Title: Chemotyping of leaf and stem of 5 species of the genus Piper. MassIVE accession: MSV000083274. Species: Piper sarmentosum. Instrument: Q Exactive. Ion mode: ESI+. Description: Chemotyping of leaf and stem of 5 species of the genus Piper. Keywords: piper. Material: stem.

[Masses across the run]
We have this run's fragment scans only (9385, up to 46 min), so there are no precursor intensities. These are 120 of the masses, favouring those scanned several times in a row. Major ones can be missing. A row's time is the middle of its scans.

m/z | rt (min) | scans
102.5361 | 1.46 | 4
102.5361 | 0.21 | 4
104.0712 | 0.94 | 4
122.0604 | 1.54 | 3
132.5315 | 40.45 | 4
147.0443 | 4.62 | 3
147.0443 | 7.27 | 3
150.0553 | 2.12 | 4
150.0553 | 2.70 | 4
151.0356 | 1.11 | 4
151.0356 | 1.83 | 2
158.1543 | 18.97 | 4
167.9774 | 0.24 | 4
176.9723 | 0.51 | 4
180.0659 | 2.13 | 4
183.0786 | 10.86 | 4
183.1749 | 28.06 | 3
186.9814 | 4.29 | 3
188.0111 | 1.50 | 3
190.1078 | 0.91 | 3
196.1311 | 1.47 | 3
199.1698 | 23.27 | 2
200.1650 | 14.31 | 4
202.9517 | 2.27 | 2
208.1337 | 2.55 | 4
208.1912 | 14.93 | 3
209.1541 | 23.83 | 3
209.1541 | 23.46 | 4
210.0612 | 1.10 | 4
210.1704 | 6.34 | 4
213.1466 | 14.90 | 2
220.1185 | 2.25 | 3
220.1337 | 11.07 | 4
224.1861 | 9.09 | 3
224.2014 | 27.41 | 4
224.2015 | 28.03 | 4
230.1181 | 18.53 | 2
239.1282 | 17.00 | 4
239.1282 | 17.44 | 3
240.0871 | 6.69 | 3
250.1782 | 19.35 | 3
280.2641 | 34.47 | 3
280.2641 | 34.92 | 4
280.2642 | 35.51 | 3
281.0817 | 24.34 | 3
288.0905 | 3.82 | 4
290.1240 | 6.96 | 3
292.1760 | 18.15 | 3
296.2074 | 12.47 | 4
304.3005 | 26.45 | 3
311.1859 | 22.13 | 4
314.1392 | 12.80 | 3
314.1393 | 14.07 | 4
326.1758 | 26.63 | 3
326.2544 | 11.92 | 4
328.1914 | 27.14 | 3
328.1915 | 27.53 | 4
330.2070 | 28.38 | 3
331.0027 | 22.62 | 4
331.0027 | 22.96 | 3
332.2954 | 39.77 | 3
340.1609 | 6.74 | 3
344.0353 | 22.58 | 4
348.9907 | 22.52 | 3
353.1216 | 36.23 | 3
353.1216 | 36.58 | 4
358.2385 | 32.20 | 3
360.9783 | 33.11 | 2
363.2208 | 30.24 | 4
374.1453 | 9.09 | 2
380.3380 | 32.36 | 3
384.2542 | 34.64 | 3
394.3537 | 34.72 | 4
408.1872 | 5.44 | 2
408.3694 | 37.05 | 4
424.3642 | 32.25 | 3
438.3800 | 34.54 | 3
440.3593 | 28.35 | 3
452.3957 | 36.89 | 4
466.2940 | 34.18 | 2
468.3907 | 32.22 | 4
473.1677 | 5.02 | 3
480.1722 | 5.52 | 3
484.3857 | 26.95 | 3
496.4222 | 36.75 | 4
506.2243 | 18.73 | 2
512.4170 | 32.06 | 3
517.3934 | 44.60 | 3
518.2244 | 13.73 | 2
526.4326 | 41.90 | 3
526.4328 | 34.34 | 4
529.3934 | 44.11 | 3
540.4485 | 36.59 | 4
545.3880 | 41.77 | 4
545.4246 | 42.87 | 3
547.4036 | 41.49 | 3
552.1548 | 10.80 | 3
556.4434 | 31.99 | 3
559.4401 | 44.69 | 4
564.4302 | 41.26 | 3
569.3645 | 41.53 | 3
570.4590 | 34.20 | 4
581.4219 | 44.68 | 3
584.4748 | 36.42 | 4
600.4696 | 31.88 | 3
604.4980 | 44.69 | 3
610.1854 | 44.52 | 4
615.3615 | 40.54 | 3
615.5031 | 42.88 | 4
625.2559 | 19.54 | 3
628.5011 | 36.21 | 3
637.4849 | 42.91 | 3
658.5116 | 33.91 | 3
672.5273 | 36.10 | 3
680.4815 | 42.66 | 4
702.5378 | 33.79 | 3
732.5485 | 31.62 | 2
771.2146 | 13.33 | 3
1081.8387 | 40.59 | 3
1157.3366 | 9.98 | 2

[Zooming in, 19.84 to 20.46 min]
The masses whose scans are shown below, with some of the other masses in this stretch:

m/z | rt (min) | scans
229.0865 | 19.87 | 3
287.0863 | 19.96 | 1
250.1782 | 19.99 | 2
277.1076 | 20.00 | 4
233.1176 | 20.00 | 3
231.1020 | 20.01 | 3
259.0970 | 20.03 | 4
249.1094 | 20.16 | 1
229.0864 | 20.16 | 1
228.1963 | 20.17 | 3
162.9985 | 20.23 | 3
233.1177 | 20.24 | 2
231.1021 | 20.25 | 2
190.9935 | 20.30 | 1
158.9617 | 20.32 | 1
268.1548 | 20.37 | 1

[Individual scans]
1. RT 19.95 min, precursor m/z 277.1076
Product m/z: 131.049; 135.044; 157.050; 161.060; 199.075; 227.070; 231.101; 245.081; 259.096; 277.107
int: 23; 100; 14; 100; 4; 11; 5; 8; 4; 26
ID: 7,8-dihydromethysticin, C15H16O5, [M+H]+, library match (level 2). SMILES COC1=CC(=O)OC(CCc2ccc3c(c2)OCO3)C1.
Peak formulas, by exact mass: m/z 277.107 C15H17O5+ (precursor); m/z 259.096 C15H15O4+ (H2O lost); m/z 245.081 C14H13O4+ (CH4O lost); m/z 231.101 C14H15O3+ (CH2O2 lost); m/z 227.070 C14H11O3+; m/z 199.075 C13H11O2+ (C2H6O3 lost); m/z 161.060 C10H9O2+ (C5H8O3 lost); m/z 135.044 C8H7O2+ methylenedioxybenzyl or methoxybenzoyl; m/z 131.049 C9H7O+ (C6H10O4 lost)

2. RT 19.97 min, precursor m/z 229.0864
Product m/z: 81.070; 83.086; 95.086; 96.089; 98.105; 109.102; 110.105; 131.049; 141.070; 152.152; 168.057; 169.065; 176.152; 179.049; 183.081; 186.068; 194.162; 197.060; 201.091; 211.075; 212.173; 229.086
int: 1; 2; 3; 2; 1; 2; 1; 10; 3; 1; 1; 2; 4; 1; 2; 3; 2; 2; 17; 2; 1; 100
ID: Level 3: C14H12O3 | [M+H]+ | Desmethoxyyangonin or isomer | COc1cc(C=Cc2ccccc2)oc(=O)c1.
Peak formulas, by exact mass: m/z 229.086 C14H13O3+ (precursor); m/z 211.075 C14H11O2+ (H2O lost); m/z 201.091 C13H13O2+ (CO lost); m/z 197.060 C13H9O2+ (CH4O lost); m/z 186.068 C12H10O2+•; m/z 183.081 C13H11O+ (CH2O2 lost); m/z 179.049 C13H7O+; m/z 169.065 C12H9O+ (C2H4O2 lost); m/z 141.070 C11H9+ (C3H4O3 lost); m/z 131.049 C9H7O+ (C5H6O2 lost)

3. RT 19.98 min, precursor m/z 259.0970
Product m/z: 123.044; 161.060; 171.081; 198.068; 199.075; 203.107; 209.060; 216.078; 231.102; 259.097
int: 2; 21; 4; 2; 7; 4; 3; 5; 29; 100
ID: [M+H]+ of Yangonin (C15H14O4); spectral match. COc1ccc(C=Cc2cc(OC)cc(=O)o2)cc1.
Peak formulas, by exact mass: m/z 259.097 C15H15O4+ (precursor); m/z 231.102 C14H15O3+ (CO lost); m/z 216.078 C13H12O3+•; m/z 209.060 C14H9O2+; m/z 203.107 C13H15O2+ (C2O2 lost); m/z 199.075 C13H11O2+ (C2H4O2 lost); m/z 171.081 C12H11O+ (C3H4O3 lost); m/z 161.060 C10H9O2+ (C5H6O2 lost); m/z 123.044 C7H7O2+ (C8H8O2 lost)

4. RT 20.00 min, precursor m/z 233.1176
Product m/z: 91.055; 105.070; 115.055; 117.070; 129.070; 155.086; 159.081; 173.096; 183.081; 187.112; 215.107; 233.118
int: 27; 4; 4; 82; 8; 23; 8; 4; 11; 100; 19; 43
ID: [M+H]+, C14H16O3, COC1=CC(=O)OC(CCc2ccccc2)C1, Dihydrokavain [level 2].
Peak formulas, by exact mass: m/z 233.118 C14H17O3+ (precursor); m/z 215.107 C14H15O2+ (H2O lost); m/z 187.112 C13H15O+ (CH2O2 lost); m/z 183.081 C13H11O+; m/z 173.096 C12H13O+ (C2H4O2 lost); m/z 159.081 C11H11O+ (C3H6O2 lost); m/z 155.086 C12H11+ (C2H6O3 lost); m/z 129.070 C10H9+ (C4H8O3 lost); m/z 117.070 C9H9+ (C5H8O3 lost); m/z 115.055 C9H7+ (C5H10O3 lost); m/z 105.070 C8H9+ (piece *CCc1ccccc1); m/z 91.055 C7H7+ benzyl/tropylium

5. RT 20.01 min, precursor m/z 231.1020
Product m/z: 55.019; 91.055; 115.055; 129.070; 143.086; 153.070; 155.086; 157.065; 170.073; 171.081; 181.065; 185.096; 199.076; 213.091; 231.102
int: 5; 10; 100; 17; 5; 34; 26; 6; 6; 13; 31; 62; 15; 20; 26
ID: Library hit: Kawain; C14H14O3; [M+H]+; COC1=CC(=O)OC(C=Cc2ccccc2)C1.
Peak formulas, by exact mass: m/z 231.102 C14H15O3+ (precursor); m/z 213.091 C14H13O2+ (H2O lost); m/z 199.076 C13H11O2+ (CH4O lost); m/z 185.096 C13H13O+ (CH2O2 lost); m/z 181.065 C13H9O+; m/z 171.081 C12H11O+ (C2H4O2 lost); m/z 157.065 C11H9O+ (C3H6O2 lost); m/z 155.086 C12H11+ (C2H4O3 lost); m/z 153.070 C12H9+ (C2H6O3 lost); m/z 143.086 C11H11+ (C3H4O3 lost); m/z 129.070 C10H9+ (C4H6O3 lost); m/z 115.055 C9H7+ (C5H8O3 lost); m/z 91.055 C7H7+ benzyl/tropylium; m/z 55.019 C3H3O+ (C11H12O2 lost)

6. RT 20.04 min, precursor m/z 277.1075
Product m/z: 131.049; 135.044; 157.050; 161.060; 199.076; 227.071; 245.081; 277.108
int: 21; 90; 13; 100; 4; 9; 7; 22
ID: Level 2: 7,8-dihydromethysticin | C15H16O5 | [M+H]+ | COC1=CC(=O)OC(CCc2ccc3c(c2)OCO3)C1.
Peak formulas, by exact mass: m/z 277.108 C15H17O5+ (precursor); m/z 245.081 C14H13O4+ (CH4O lost); m/z 227.071 C14H11O3+; m/z 199.076 C13H11O2+ (C2H6O3 lost); m/z 161.060 C10H9O2+ (C5H8O3 lost); m/z 135.044 C8H7O2+ methylenedioxybenzyl or methoxybenzoyl; m/z 131.049 C9H7O+ (C6H10O4 lost)

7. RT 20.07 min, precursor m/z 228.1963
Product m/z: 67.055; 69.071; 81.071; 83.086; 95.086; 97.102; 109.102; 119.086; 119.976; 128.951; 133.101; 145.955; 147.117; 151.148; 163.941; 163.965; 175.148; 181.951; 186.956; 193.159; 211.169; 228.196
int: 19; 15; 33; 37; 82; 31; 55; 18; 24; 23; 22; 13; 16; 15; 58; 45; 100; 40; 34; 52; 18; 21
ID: The ion is C13H26NO2+.
Peak formulas, by exact mass: m/z 228.196 C13H26NO2+ (precursor); m/z 211.169 C13H23O2+ (NH3 lost); m/z 193.159 C13H21O+ (H2O + NH3 lost); m/z 175.148 C13H19+ (2 H2O + NH3 lost); m/z 151.148 C11H19+ (C2H7NO2 lost); m/z 147.117 C11H15+; m/z 133.101 C10H13+; m/z 119.086 C9H11+; m/z 109.102 C8H13+ (C5H13NO2 lost); m/z 97.102 C7H13+ (C6H13NO2 lost); m/z 95.086 C7H11+ (C6H15NO2 lost); m/z 83.086 C6H11+ (C7H15NO2 lost); m/z 81.071 C6H9+ (C7H17NO2 lost); m/z 69.071 C5H9+ (C8H17NO2 lost); m/z 67.055 C5H7+ (C8H19NO2 lost)

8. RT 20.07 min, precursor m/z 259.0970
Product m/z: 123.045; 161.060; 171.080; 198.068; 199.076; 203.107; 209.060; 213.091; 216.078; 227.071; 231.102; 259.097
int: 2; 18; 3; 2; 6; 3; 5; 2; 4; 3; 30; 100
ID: [M+H]+, C15H14O4, COc1cc(C=Cc2ccc(OC)cc2)oc(=O)c1, Yangonin [level 2].
Peak formulas, by exact mass: m/z 259.097 C15H15O4+ (precursor); m/z 231.102 C14H15O3+ (CO lost); m/z 227.071 C14H11O3+ (CH4O lost); m/z 216.078 C13H12O3+•; m/z 213.091 C14H13O2+ (CH2O2 lost); m/z 209.060 C14H9O2+; m/z 203.107 C13H15O2+ (C2O2 lost); m/z 199.076 C13H11O2+ (C2H4O2 lost); m/z 171.080 C12H11O+ (C3H4O3 lost); m/z 161.060 C10H9O2+ (C5H6O2 lost); m/z 123.045 C7H7O2+ (C8H8O2 lost)

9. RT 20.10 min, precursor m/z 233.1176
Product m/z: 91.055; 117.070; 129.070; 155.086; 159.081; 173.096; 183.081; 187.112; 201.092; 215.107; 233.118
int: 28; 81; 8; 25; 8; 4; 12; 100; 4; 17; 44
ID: Dihydrokavain, C14H16O3, [M+H]+, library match (level 2). SMILES COC1=CC(=O)OC(CCc2ccccc2)C1.
Peak formulas, by exact mass: m/z 233.118 C14H17O3+ (precursor); m/z 215.107 C14H15O2+ (H2O lost); m/z 201.092 C13H13O2+ (CH4O lost); m/z 187.112 C13H15O+ (CH2O2 lost); m/z 183.081 C13H11O+; m/z 173.096 C12H13O+ (C2H4O2 lost); m/z 159.081 C11H11O+ (C3H6O2 lost); m/z 155.086 C12H11+ (C2H6O3 lost); m/z 129.070 C10H9+ (C4H8O3 lost); m/z 117.070 C9H9+ (C5H8O3 lost); m/z 91.055 C7H7+ benzyl/tropylium

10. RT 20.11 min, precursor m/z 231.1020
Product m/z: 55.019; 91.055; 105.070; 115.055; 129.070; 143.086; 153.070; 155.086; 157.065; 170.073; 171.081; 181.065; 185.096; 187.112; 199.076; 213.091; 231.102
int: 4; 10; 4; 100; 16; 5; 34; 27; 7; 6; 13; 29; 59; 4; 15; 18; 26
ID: Level 2: Kawain | C14H14O3 | [M+H]+ | COC1=CC(=O)OC(C=Cc2ccccc2)C1.
Peak formulas, by exact mass: m/z 231.102 C14H15O3+ (precursor); m/z 213.091 C14H13O2+ (H2O lost); m/z 199.076 C13H11O2+ (CH4O lost); m/z 187.112 C13H15O+ (CO2 lost); m/z 185.096 C13H13O+ (CH2O2 lost); m/z 181.065 C13H9O+; m/z 171.081 C12H11O+ (C2H4O2 lost); m/z 157.065 C11H9O+ (C3H6O2 lost); m/z 155.086 C12H11+ (C2H4O3 lost); m/z 153.070 C12H9+ (C2H6O3 lost); m/z 143.086 C11H11+ (C3H4O3 lost); m/z 129.070 C10H9+ (C4H6O3 lost); m/z 115.055 C9H7+ (C5H8O3 lost); m/z 91.055 C7H7+ benzyl/tropylium; m/z 55.019 C3H3O+ (C11H12O2 lost)

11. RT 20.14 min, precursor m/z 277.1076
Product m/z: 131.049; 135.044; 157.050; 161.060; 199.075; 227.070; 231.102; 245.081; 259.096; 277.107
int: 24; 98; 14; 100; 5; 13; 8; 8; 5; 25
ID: Putatively 7,8-dihydromethysticin (C15H16O5, [M+H]+): COC1=CC(=O)OC(CCc2ccc3c(c2)OCO3)C1.
Peak formulas, by exact mass: m/z 277.107 C15H17O5+ (precursor); m/z 259.096 C15H15O4+ (H2O lost); m/z 245.081 C14H13O4+ (CH4O lost); m/z 231.102 C14H15O3+ (CH2O2 lost); m/z 227.070 C14H11O3+; m/z 199.075 C13H11O2+ (C2H6O3 lost); m/z 161.060 C10H9O2+ (C5H8O3 lost); m/z 135.044 C8H7O2+ methylenedioxybenzyl or methoxybenzoyl; m/z 131.049 C9H7O+ (C6H10O4 lost)

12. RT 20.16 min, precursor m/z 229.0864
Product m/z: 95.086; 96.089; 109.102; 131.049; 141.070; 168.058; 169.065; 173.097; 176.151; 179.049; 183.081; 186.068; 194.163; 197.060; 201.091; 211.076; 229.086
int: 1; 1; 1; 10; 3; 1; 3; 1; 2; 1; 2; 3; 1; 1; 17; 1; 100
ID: [M+H]+ of Desmethoxyyangonin (C14H12O3); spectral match. COc1cc(C=Cc2ccccc2)oc(=O)c1.
Peak formulas, by exact mass: m/z 229.086 C14H13O3+ (precursor); m/z 211.076 C14H11O2+ (H2O lost); m/z 201.091 C13H13O2+ (CO lost); m/z 197.060 C13H9O2+ (CH4O lost); m/z 186.068 C12H10O2+•; m/z 183.081 C13H11O+ (CH2O2 lost); m/z 179.049 C13H7O+; m/z 173.097 C12H13O+ (C2O2 lost); m/z 169.065 C12H9O+ (C2H4O2 lost); m/z 141.070 C11H9+ (C3H4O3 lost); m/z 131.049 C9H7O+ (C5H6O2 lost)

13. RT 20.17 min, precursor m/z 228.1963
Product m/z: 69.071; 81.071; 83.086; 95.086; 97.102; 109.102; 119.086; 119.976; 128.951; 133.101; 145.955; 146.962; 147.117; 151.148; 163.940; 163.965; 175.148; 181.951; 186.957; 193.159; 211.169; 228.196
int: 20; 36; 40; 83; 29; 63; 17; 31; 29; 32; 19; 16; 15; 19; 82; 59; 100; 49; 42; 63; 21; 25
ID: The ion is C13H26NO2+.
Peak formulas, by exact mass: m/z 228.196 C13H26NO2+ (precursor); m/z 211.169 C13H23O2+ (NH3 lost); m/z 193.159 C13H21O+ (H2O + NH3 lost); m/z 175.148 C13H19+ (2 H2O + NH3 lost); m/z 151.148 C11H19+ (C2H7NO2 lost); m/z 147.117 C11H15+; m/z 133.101 C10H13+; m/z 119.086 C9H11+; m/z 109.102 C8H13+ (C5H13NO2 lost); m/z 97.102 C7H13+ (C6H13NO2 lost); m/z 95.086 C7H11+ (C6H15NO2 lost); m/z 83.086 C6H11+ (C7H15NO2 lost); m/z 81.071 C6H9+ (C7H17NO2 lost); m/z 69.071 C5H9+ (C8H17NO2 lost)

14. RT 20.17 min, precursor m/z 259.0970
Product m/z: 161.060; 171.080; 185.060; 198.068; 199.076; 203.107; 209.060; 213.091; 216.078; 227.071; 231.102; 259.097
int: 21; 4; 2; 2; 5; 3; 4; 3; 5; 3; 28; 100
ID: C15H14O4, seen as [M+H]+. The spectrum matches Yangonin, COc1ccc(C=Cc2cc(OC)cc(=O)o2)cc1 (MSI level 2).
Peak formulas, by exact mass: m/z 259.097 C15H15O4+ (precursor); m/z 231.102 C14H15O3+ (CO lost); m/z 227.071 C14H11O3+ (CH4O lost); m/z 216.078 C13H12O3+•; m/z 213.091 C14H13O2+ (CH2O2 lost); m/z 209.060 C14H9O2+; m/z 203.107 C13H15O2+ (C2O2 lost); m/z 199.076 C13H11O2+ (C2H4O2 lost); m/z 185.060 C12H9O2+ (C3H6O2 lost); m/z 171.080 C12H11O+ (C3H4O3 lost); m/z 161.060 C10H9O2+ (C5H6O2 lost)

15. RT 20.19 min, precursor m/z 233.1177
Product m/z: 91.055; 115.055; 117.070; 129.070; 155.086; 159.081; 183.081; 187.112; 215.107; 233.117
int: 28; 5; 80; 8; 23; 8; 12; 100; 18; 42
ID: [M+H]+ of Dihydrokavain (C14H16O3); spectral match. COC1=CC(=O)OC(CCc2ccccc2)C1.
Peak formulas, by exact mass: m/z 233.117 C14H17O3+ (precursor); m/z 215.107 C14H15O2+ (H2O lost); m/z 187.112 C13H15O+ (CH2O2 lost); m/z 183.081 C13H11O+; m/z 159.081 C11H11O+ (C3H6O2 lost); m/z 155.086 C12H11+ (C2H6O3 lost); m/z 129.070 C10H9+ (C4H8O3 lost); m/z 117.070 C9H9+ (C5H8O3 lost); m/z 115.055 C9H7+ (C5H10O3 lost); m/z 91.055 C7H7+ benzyl/tropylium

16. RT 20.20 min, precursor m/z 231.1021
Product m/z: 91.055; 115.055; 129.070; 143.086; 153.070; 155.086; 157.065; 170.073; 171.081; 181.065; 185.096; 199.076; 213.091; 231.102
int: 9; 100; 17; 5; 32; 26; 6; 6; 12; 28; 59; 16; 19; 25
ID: [M+H]+, C14H14O3, COC1=CC(=O)OC(C=Cc2ccccc2)C1, Kawain [level 2].
Peak formulas, by exact mass: m/z 231.102 C14H15O3+ (precursor); m/z 213.091 C14H13O2+ (H2O lost); m/z 199.076 C13H11O2+ (CH4O lost); m/z 185.096 C13H13O+ (CH2O2 lost); m/z 181.065 C13H9O+; m/z 171.081 C12H11O+ (C2H4O2 lost); m/z 157.065 C11H9O+ (C3H6O2 lost); m/z 155.086 C12H11+ (C2H4O3 lost); m/z 153.070 C12H9+ (C2H6O3 lost); m/z 143.086 C11H11+ (C3H4O3 lost); m/z 129.070 C10H9+ (C4H6O3 lost); m/z 115.055 C9H7+ (C5H8O3 lost); m/z 91.055 C7H7+ benzyl/tropylium

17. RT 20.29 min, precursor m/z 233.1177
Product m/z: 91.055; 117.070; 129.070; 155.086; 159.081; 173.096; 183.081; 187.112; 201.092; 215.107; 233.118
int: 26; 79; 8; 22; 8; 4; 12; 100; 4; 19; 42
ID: Neutral formula C14H16O3 ([M+H]+); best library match Dihydrokavain, SMILES COC1=CC(=O)OC(CCc2ccccc2)C1.
Peak formulas, by exact mass: m/z 233.118 C14H17O3+ (precursor); m/z 215.107 C14H15O2+ (H2O lost); m/z 201.092 C13H13O2+ (CH4O lost); m/z 187.112 C13H15O+ (CH2O2 lost); m/z 183.081 C13H11O+; m/z 173.096 C12H13O+ (C2H4O2 lost); m/z 159.081 C11H11O+ (C3H6O2 lost); m/z 155.086 C12H11+ (C2H6O3 lost); m/z 129.070 C10H9+ (C4H8O3 lost); m/z 117.070 C9H9+ (C5H8O3 lost); m/z 91.055 C7H7+ benzyl/tropylium

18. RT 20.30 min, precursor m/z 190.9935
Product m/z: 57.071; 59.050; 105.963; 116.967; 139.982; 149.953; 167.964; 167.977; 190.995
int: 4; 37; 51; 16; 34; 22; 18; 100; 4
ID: Likely inorganic or metal-containing ion.

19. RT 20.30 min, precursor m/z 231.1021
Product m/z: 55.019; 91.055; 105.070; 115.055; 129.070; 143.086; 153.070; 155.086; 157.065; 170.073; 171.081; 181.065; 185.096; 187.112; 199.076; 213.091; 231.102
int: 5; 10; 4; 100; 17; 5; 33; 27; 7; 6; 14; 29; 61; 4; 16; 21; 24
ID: [M+H]+ of Kawain (C14H14O3); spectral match. COC1=CC(=O)OC(C=Cc2ccccc2)C1.
Peak formulas, by exact mass: m/z 231.102 C14H15O3+ (precursor); m/z 213.091 C14H13O2+ (H2O lost); m/z 199.076 C13H11O2+ (CH4O lost); m/z 187.112 C13H15O+ (CO2 lost); m/z 185.096 C13H13O+ (CH2O2 lost); m/z 181.065 C13H9O+; m/z 171.081 C12H11O+ (C2H4O2 lost); m/z 157.065 C11H9O+ (C3H6O2 lost); m/z 155.086 C12H11+ (C2H4O3 lost); m/z 153.070 C12H9+ (C2H6O3 lost); m/z 143.086 C11H11+ (C3H4O3 lost); m/z 129.070 C10H9+ (C4H6O3 lost); m/z 115.055 C9H7+ (C5H8O3 lost); m/z 91.055 C7H7+ benzyl/tropylium; m/z 55.019 C3H3O+ (C11H12O2 lost)

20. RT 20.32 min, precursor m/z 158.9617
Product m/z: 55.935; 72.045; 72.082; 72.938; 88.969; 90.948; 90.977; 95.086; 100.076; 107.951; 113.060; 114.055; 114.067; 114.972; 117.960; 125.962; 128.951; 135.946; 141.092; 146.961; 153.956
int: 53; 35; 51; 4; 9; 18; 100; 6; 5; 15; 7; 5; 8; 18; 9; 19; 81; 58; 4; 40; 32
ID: Likely salt cluster ion.

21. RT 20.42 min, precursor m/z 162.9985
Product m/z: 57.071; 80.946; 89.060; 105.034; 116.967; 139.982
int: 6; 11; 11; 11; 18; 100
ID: Likely inorganic or metal-containing ion.

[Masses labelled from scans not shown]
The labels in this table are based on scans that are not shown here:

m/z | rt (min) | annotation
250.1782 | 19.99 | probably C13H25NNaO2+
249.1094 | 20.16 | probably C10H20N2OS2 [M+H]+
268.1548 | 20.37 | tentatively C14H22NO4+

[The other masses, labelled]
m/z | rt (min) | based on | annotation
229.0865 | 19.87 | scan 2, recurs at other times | tentatively Desmethoxyyangonin or an isomer, C14H12O3 [M+H]+ (perhaps background, or a peak's tail)
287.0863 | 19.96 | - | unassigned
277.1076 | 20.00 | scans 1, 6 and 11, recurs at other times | putatively 7,8-dihydromethysticin, C15H16O5 [M+H]+ (perhaps background, or a peak's tail)
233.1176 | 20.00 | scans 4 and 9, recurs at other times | putatively Dihydrokavain, C14H16O3 [M+H]+ (perhaps background, or a peak's tail)
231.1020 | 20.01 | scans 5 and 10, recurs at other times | putatively Kawain, C14H14O3 [M+H]+ (perhaps background, or a peak's tail)
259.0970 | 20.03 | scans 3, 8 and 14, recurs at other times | putatively Yangonin, C15H14O4 [M+H]+ (perhaps background, or a peak's tail)
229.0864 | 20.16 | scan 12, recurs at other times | putatively Desmethoxyyangonin, C14H12O3 [M+H]+ (perhaps background, or a peak's tail)
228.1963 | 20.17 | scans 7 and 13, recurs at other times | C13H26NO2+ (perhaps background, or a peak's tail)
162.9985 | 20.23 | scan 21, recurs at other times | probably an inorganic or metal-containing ion (perhaps background, or a peak's tail)
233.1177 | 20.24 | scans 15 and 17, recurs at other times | putatively Dihydrokavain, C14H16O3 [M+H]+ (perhaps background, or a peak's tail)
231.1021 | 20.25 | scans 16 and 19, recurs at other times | putatively Kawain, C14H14O3 [M+H]+ (perhaps background, or a peak's tail)
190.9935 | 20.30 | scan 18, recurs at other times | probably an inorganic or metal-containing ion (perhaps background, or a peak's tail)
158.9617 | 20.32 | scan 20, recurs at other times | probably a salt cluster ion (perhaps background, or a peak's tail)